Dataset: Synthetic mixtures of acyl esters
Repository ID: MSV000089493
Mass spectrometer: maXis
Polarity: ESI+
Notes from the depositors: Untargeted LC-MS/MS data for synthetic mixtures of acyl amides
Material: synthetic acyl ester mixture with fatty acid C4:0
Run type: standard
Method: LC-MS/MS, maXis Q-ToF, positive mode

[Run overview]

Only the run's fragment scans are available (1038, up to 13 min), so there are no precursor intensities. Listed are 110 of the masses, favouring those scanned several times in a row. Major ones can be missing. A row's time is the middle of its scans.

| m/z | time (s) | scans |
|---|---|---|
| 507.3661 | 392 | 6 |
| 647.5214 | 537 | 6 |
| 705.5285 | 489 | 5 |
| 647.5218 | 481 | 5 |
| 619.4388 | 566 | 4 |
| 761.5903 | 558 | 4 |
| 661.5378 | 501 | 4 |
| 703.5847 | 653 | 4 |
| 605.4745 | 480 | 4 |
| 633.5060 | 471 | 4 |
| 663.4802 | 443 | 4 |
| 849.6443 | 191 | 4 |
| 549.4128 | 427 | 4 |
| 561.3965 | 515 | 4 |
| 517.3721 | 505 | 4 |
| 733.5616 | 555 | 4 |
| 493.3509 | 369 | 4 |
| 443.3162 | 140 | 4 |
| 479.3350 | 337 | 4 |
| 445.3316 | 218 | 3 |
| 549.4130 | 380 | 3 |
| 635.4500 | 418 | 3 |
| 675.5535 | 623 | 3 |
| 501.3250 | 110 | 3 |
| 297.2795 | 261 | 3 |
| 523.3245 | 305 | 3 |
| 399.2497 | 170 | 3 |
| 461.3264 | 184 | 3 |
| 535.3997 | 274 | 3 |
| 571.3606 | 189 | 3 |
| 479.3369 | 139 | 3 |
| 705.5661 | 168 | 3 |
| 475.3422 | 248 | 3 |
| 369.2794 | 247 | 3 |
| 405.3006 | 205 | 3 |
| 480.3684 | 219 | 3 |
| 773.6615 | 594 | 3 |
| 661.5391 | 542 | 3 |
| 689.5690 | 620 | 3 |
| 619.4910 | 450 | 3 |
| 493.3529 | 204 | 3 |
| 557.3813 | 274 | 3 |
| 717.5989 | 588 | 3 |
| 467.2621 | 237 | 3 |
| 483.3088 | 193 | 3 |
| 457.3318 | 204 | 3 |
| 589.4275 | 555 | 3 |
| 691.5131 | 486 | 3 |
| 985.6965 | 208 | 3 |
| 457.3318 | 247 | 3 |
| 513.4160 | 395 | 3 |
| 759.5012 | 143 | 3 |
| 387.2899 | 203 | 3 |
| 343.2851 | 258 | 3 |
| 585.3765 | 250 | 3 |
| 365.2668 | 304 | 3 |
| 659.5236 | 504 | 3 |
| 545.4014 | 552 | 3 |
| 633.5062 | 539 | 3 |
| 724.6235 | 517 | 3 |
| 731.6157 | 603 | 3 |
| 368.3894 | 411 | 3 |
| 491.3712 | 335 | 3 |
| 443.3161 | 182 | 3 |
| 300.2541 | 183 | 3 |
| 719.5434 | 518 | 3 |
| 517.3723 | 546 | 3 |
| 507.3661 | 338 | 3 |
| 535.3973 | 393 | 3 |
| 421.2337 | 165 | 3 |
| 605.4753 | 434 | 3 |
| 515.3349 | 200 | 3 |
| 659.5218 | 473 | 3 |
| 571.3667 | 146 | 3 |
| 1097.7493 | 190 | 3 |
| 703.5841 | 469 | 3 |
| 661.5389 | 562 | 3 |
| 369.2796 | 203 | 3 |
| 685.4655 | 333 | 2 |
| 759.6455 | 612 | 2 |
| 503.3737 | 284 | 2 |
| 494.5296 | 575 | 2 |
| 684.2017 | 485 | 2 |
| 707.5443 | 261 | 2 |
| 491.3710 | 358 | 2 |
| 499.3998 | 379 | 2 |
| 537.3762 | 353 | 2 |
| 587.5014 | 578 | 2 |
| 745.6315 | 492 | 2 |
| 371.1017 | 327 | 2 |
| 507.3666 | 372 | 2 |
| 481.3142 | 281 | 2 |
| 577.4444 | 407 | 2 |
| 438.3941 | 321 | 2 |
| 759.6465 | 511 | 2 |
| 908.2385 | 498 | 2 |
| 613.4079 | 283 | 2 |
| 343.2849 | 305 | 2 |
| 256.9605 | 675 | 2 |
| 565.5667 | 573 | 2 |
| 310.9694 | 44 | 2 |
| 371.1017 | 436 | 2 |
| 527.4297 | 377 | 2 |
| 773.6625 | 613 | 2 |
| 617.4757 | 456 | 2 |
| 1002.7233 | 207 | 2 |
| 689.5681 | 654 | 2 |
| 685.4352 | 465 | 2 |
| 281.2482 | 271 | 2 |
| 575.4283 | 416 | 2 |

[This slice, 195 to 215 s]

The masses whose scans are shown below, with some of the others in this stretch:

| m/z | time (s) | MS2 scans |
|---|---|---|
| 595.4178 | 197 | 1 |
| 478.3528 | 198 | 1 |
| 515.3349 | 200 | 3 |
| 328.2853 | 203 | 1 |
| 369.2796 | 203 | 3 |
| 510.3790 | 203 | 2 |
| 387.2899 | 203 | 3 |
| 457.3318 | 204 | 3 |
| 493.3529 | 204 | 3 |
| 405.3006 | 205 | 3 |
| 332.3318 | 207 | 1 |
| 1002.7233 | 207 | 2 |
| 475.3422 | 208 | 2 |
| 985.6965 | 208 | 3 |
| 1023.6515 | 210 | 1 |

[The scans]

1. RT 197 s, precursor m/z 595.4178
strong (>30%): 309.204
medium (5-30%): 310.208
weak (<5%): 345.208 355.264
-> Tentative composition C32H60NaO8+. Confidence 0.79.

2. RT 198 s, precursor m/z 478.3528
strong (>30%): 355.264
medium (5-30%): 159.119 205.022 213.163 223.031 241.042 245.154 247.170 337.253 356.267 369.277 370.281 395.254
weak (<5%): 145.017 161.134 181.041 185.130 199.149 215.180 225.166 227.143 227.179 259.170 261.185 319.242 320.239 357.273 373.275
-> Tentative composition C28H48NO5+. Some main peaks are unassigned, so the spectrum may be mixed.

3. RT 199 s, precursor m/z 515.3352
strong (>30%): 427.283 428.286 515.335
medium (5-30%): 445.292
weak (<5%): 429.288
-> Likely formula C29H48O6 ([M+Na]+, ion C29H48NaO6+). Confidence 0.99. Likely class: Steroids and steroid derivatives.
Peak assignments:
m/z 445.292 C25H42NaO5+ loss of C4H6O
m/z 515.335 precursor

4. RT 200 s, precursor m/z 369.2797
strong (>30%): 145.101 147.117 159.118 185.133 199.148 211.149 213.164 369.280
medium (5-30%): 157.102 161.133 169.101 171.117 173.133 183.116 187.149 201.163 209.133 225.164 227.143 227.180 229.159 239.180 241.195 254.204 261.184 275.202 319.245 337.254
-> Ion formula C25H37O2+; adduct and structure open. Confidence 0.99. Likely class: Steroids and steroid derivatives.
Peak assignments:
m/z 145.101 C11H13+
m/z 147.117 C11H15+
m/z 157.102 C12H13+
m/z 161.133 C12H17+
m/z 169.101 C13H13+
m/z 171.117 C13H15+
m/z 183.116 C14H15+
m/z 185.133 C14H17+
m/z 199.148 C15H19+
m/z 201.163 C15H21+
m/z 209.133 C16H17+
m/z 211.149 C16H19+
m/z 213.164 C16H21+
m/z 225.164 C17H21+
m/z 227.143 C16H19O+
m/z 227.180 C17H23+
m/z 229.159 C16H21O+
m/z 239.180 C18H23+
m/z 241.195 C18H25+
m/z 261.184 C17H25O2+
m/z 369.280 precursor

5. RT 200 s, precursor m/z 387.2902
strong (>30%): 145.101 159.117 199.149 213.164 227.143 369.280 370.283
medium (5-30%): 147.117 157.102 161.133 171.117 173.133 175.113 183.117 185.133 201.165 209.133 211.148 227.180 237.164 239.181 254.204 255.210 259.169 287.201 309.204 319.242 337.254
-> Cholic Acid, Methyl Ester, COC(=O)CCC(C)C1CCC2C3C(O)CC4CC(O)CCC4(C)C3CC(O)C12C or a close isomer (C25H42O5, [M+H-2H2O]+). Confidence 0.94. Likely class: Steroids and steroid derivatives.
Peak assignments:
m/z 145.101 C11H13+
m/z 147.117 C11H15+
m/z 157.102 C12H13+
m/z 159.117 C12H15+
m/z 161.133 C12H17+
m/z 171.117 C13H15+
m/z 183.117 C14H15+
m/z 185.133 C14H17+
m/z 211.148 C16H19+
m/z 213.164 C16H21+
m/z 227.143 C16H19O+
m/z 259.169 C17H23O2+
m/z 287.201 C19H27O2+
m/z 319.242 C24H31+
m/z 369.280 C25H37O2+ loss of H2O
Chance of each structure for C25H42O5 [M+H-2H2O]+:
Cholic Acid, Methyl Ester, COC(=O)CCC(C)C1CCC2C3C(O)CC4CC(O)CCC4(C)C3CC(O)C12C (0.46)
none of these (0.54)

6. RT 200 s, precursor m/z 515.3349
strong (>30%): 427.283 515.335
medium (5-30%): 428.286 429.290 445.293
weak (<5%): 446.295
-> Likely formula C29H48O6 ([M+Na]+, ion C29H48NaO6+). Confidence 0.99. Likely class: Steroids and steroid derivatives.

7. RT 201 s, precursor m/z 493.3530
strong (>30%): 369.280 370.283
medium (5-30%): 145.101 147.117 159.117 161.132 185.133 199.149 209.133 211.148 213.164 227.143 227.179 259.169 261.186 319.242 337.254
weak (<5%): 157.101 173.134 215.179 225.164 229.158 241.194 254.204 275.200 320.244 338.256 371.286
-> Elutes with scan 3, and together they fit one molecule, C29H48O6, as [M+Na]+ there and [M+H]+ here. That would make the ion C29H49O6+.

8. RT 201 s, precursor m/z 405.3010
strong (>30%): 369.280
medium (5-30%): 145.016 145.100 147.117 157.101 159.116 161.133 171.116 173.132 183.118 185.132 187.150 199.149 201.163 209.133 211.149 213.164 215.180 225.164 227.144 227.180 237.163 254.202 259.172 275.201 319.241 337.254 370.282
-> Appears at about the same time as scan 5, and the two masses fit one molecule, C25H42O5, as [M+H-2H2O]+ there and [M+H-H2O]+ here. That would make the ion C25H41O4+.
Peak assignments:
m/z 145.100 C11H13+
m/z 147.117 C11H15+
m/z 157.101 C12H13+
m/z 159.116 C12H15+
m/z 161.133 C12H17+
m/z 171.116 C13H15+
m/z 173.132 C13H17+
m/z 185.132 C14H17+
m/z 199.149 C15H19+
m/z 201.163 C15H21+
m/z 209.133 C16H17+
m/z 213.164 C16H21+
m/z 215.180 C16H23+
m/z 227.180 C17H23+
m/z 254.202 C19H26+•
m/z 275.201 C18H27O2+
m/z 319.241 C24H31+

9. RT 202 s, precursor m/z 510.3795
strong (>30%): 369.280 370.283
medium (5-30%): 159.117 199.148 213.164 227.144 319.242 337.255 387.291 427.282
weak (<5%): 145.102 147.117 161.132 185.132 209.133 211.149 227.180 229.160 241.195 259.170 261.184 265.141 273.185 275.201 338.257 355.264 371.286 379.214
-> Elutes with scan 3, and the two masses fit one molecule, C29H48O6, as [M+Na]+ there and [M+NH4]+ here. So this ion is probably C29H52NO6+.

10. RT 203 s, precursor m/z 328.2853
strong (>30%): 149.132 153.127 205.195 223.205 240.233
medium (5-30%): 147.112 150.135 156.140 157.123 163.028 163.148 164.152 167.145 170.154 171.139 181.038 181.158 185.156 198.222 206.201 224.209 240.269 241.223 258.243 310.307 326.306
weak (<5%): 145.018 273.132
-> Ion formula C19H38NO3+; adduct and structure open. Confidence 0.96.
Peak assignments:
m/z 149.132 C11H17+
m/z 153.127 C10H17O+
m/z 163.148 C12H19+
m/z 170.154 C10H20NO+
m/z 181.158 C12H21O+
m/z 198.222 C13H28N+
m/z 223.205 C15H27O+
m/z 240.233 C15H30NO+ loss of C4H8O2
m/z 240.269 C16H34N+ loss of C3H4O3
m/z 258.243 C15H32NO2+ loss of C4H6O

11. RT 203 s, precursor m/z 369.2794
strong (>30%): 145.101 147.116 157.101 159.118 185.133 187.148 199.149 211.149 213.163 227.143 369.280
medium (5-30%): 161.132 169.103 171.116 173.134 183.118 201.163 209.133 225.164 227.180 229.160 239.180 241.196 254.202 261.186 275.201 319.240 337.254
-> Ion formula C25H37O2+; adduct and structure open. Confidence 0.99. Likely class: Steroids and steroid derivatives.
Peak assignments:
m/z 145.101 C11H13+
m/z 147.116 C11H15+
m/z 157.101 C12H13+
m/z 161.132 C12H17+
m/z 171.116 C13H15+
m/z 187.148 C14H19+
m/z 201.163 C15H21+
m/z 209.133 C16H17+
m/z 211.149 C16H19+
m/z 213.163 C16H21+
m/z 225.164 C17H21+
m/z 227.143 C16H19O+
m/z 239.180 C18H23+
m/z 254.202 C19H26+•
m/z 275.201 C18H27O2+ loss of C7H10
m/z 319.240 C24H31+
m/z 369.280 precursor

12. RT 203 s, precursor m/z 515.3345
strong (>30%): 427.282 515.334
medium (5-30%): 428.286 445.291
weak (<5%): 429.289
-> Likely formula C29H48O6 ([M+Na]+, ion C29H48NaO6+). Confidence 0.99. Likely class: Steroids and steroid derivatives.
Peak assignments:
m/z 445.291 C25H42NaO5+ loss of C4H6O
m/z 515.334 precursor

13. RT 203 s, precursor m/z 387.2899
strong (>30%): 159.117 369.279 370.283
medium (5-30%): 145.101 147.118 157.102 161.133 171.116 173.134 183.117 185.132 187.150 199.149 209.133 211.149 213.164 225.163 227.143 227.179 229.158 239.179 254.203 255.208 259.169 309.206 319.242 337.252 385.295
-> Ion formula C25H39O3+; adduct and structure open. Confidence 1.00. Likely class: Steroids and steroid derivatives.
Peak assignments:
m/z 145.101 C11H13+
m/z 157.102 C12H13+
m/z 159.117 C12H15+
m/z 161.133 C12H17+
m/z 171.116 C13H15+
m/z 183.117 C14H15+
m/z 185.132 C14H17+
m/z 199.149 C15H19+
m/z 209.133 C16H17+
m/z 213.164 C16H21+
m/z 225.163 C17H21+
m/z 227.143 C16H19O+
m/z 227.179 C17H23+
m/z 229.158 C16H21O+
m/z 239.179 C18H23+
m/z 254.203 C19H26+•
m/z 259.169 C17H23O2+
m/z 319.242 C24H31+
m/z 337.252 C24H33O+
m/z 369.279 C25H37O2+ loss of H2O

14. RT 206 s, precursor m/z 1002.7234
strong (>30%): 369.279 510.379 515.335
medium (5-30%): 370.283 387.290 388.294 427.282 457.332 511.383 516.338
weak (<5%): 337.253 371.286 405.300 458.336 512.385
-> Likely formula C29H48O6 ([2M+NH4]+, ion C58H100NO12+). Confidence 0.92. Likely class: Steroids and steroid derivatives. Another ion of the same compound would help confirm this.
Peak assignments:
m/z 337.253 C24H33O+
m/z 369.279 C25H37O2+
m/z 387.290 C25H39O3+
m/z 427.282 C27H39O4+
m/z 457.332 C29H45O4+
m/z 510.379 C29H52NO6+
m/z 515.335 C31H47O6+

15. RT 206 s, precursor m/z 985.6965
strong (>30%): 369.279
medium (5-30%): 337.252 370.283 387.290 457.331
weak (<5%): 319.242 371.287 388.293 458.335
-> Elutes with scan 14, and the two masses fit one molecule, C29H48O6, as [2M+NH4]+ there and [2M+H]+ here. The ion is then C58H97O12+.
Peak assignments:
m/z 337.252 C24H33O+
m/z 369.279 C25H37O2+
m/z 387.290 C25H39O3+
m/z 457.331 C29H45O4+

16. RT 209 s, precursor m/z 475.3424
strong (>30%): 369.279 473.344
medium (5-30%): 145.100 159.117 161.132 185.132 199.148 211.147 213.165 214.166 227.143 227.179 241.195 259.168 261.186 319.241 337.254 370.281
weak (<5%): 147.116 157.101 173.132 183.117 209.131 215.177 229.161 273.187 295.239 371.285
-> Appears at about the same time as scan 14, and the two masses fit one molecule, C29H48O6, as [2M+NH4]+ there and [M+H-H2O]+ here. So this ion is probably C29H47O5+.
Peak assignments:
m/z 145.100 C11H13+
m/z 147.116 C11H15+
m/z 157.101 C12H13+
m/z 159.117 C12H15+
m/z 161.132 C12H17+
m/z 173.132 C13H17+
m/z 185.132 C14H17+
m/z 199.148 C15H19+
m/z 209.131 C16H17+
m/z 211.147 C16H19+
m/z 227.143 C16H19O+
m/z 227.179 C17H23+
m/z 241.195 C18H25+
m/z 259.168 C17H23O2+
m/z 369.279 C25H37O2+

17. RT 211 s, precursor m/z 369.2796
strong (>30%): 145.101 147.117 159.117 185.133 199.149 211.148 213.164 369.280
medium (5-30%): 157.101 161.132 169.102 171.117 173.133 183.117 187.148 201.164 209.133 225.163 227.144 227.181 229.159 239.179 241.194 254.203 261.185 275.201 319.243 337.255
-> Ion formula C25H37O2+; adduct and structure open. Confidence 0.99. Likely class: Steroids and steroid derivatives.
Peak assignments:
m/z 145.101 C11H13+
m/z 147.117 C11H15+
m/z 157.101 C12H13+
m/z 159.117 C12H15+
m/z 161.132 C12H17+
m/z 169.102 C13H13+
m/z 171.117 C13H15+
m/z 173.133 C13H17+
m/z 183.117 C14H15+
m/z 185.133 C14H17+
m/z 187.148 C14H19+
m/z 199.149 C15H19+
m/z 201.164 C15H21+
m/z 209.133 C16H17+
m/z 211.148 C16H19+
m/z 213.164 C16H21+
m/z 225.163 C17H21+
m/z 227.144 C16H19O+
m/z 239.179 C18H23+
m/z 241.194 C18H25+
m/z 254.203 C19H26+•
m/z 261.185 C17H25O2+
m/z 275.201 C18H27O2+ loss of C7H10
m/z 319.243 C24H31+
m/z 369.280 precursor

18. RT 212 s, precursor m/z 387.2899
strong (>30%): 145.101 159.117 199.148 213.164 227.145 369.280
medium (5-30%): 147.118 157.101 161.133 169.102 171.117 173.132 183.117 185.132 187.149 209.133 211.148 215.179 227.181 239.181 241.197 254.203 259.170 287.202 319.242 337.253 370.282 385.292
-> Ion formula C25H39O3+; adduct and structure open. Confidence 1.00. Likely class: Steroids and steroid derivatives.
Peak assignments:
m/z 145.101 C11H13+
m/z 157.101 C12H13+
m/z 159.117 C12H15+
m/z 161.133 C12H17+
m/z 169.102 C13H13+
m/z 171.117 C13H15+
m/z 173.132 C13H17+
m/z 183.117 C14H15+
m/z 185.132 C14H17+
m/z 199.148 C15H19+
m/z 209.133 C16H17+
m/z 211.148 C16H19+
m/z 213.164 C16H21+
m/z 215.179 C16H23+
m/z 254.203 C19H26+•
m/z 259.170 C17H23O2+
m/z 319.242 C24H31+
m/z 337.253 C24H33O+
m/z 369.280 C25H37O2+ loss of H2O

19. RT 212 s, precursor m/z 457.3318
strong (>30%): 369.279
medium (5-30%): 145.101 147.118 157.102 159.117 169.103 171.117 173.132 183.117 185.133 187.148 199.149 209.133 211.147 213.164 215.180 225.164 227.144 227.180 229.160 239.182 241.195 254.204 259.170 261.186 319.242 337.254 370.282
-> Comes out with scan 14, and together they fit one molecule, C29H48O6, as [2M+NH4]+ there and [M+H-2H2O]+ here. So this ion is probably C29H45O4+.
Peak assignments:
m/z 145.101 C11H13+
m/z 157.102 C12H13+
m/z 159.117 C12H15+
m/z 171.117 C13H15+
m/z 173.132 C13H17+
m/z 183.117 C14H15+
m/z 185.133 C14H17+
m/z 187.148 C14H19+
m/z 199.149 C15H19+
m/z 211.147 C16H19+
m/z 213.164 C16H21+
m/z 215.180 C16H23+
m/z 225.164 C17H21+
m/z 227.144 C16H19O+
m/z 241.195 C18H25+
m/z 259.170 C17H23O2+
m/z 261.186 C17H25O2+
m/z 369.279 C25H37O2+ loss of C4H8O2

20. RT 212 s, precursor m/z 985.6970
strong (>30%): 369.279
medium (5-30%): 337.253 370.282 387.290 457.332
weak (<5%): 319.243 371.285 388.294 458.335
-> Comes out with scan 14, and together they fit one molecule, C29H48O6, as [2M+NH4]+ there and [2M+H]+ here. That would make the ion C58H97O12+.
Peak assignments:
m/z 337.253 C24H33O+
m/z 369.279 C25H37O2+
m/z 387.290 C25H39O3+
m/z 457.332 C29H45O4+

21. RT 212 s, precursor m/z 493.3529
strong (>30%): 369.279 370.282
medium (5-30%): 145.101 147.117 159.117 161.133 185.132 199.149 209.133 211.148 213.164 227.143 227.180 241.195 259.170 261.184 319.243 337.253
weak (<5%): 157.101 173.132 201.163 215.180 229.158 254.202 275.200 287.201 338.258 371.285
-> This mass peaks at the same time as that of scan 3, and the two masses fit one molecule, C29H48O6, as [M+Na]+ there and [M+H]+ here. The ion is then C29H49O6+.

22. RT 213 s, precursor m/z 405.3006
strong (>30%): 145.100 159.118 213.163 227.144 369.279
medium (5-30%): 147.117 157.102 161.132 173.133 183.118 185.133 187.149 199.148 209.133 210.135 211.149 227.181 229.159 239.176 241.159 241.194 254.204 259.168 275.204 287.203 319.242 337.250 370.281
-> This mass peaks at the same time as that of scan 5, and together they fit one molecule, C25H42O5, as [M+H-2H2O]+ there and [M+H-H2O]+ here. Likely Cholic Acid, Methyl Ester, COC(=O)CCC(C)C1CCC2C3C(O)CC4CC(O)CCC4(C)C3CC(O)C12C or a close isomer (C25H42O5, [M+H-H2O]+). Confidence 0.72. Likely class: Steroids and steroid derivatives.
Peak assignments:
m/z 145.100 C11H13+
m/z 147.117 C11H15+
m/z 159.118 C12H15+
m/z 161.132 C12H17+
m/z 185.133 C14H17+
m/z 199.148 C15H19+
m/z 213.163 C16H21+
m/z 229.159 C16H21O+
m/z 241.194 C18H25+
m/z 259.168 C17H23O2+
m/z 319.242 C24H31+
m/z 337.250 C24H33O+
m/z 369.279 C25H37O2+ loss of 2 H2O

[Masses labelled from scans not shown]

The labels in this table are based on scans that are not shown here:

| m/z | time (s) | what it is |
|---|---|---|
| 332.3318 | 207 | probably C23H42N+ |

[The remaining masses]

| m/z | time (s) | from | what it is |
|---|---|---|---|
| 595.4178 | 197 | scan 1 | tentatively C32H60NaO8+ |
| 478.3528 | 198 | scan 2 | tentatively C28H48NO5+ (the spectrum may be mixed) |
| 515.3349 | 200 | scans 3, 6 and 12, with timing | probably [M+Na]+ of the molecule that gives 493.3529 (C29H48O6) |
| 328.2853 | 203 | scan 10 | C19H38NO3+ |
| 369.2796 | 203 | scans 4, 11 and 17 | C25H37O2+ |
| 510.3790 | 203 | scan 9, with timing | probably [M+NH4]+ of the molecule that gives 493.3529 (C29H48O6) |
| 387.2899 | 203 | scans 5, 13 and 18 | Cholic Acid, Methyl Ester or an isomer, C25H42O5 [M+H-2H2O]+ |
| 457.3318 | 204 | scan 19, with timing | probably [M+H-2H2O]+ of the molecule that gives 493.3529 (C29H48O6) |
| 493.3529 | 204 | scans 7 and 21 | probably C29H48O6 [M+H]+ (the spectrum may be mixed) |
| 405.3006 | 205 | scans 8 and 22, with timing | probably [M+H-H2O]+ of the molecule that gives 387.2899 (Cholic Acid, Methyl Ester or an isomer) |
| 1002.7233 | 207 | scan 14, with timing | probably [2M+NH4]+ of the molecule that gives 493.3529 (C29H48O6) |
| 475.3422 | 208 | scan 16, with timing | probably [M+H-H2O]+ of the molecule that gives 493.3529 (C29H48O6) |
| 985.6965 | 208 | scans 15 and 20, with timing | probably [2M+H]+ of the molecule that gives 493.3529 (C29H48O6) |
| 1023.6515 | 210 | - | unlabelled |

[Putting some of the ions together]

- At 203 s, 2 masses probably come from one molecule, Cholic Acid, Methyl Ester or an isomer (C25H42O5): 387.2899 [M+H-2H2O]+ and 405.3006 [M+H-H2O]+.
- At 204 s, 7 masses probably come from one molecule, C29H48O6: 493.3529 [M+H]+, 515.3349 [M+Na]+, 510.3790 [M+NH4]+, 475.3422 [M+H-H2O]+, 457.3318 [M+H-2H2O]+, 985.6965 [2M+H]+ and 1002.7233 [2M+NH4]+.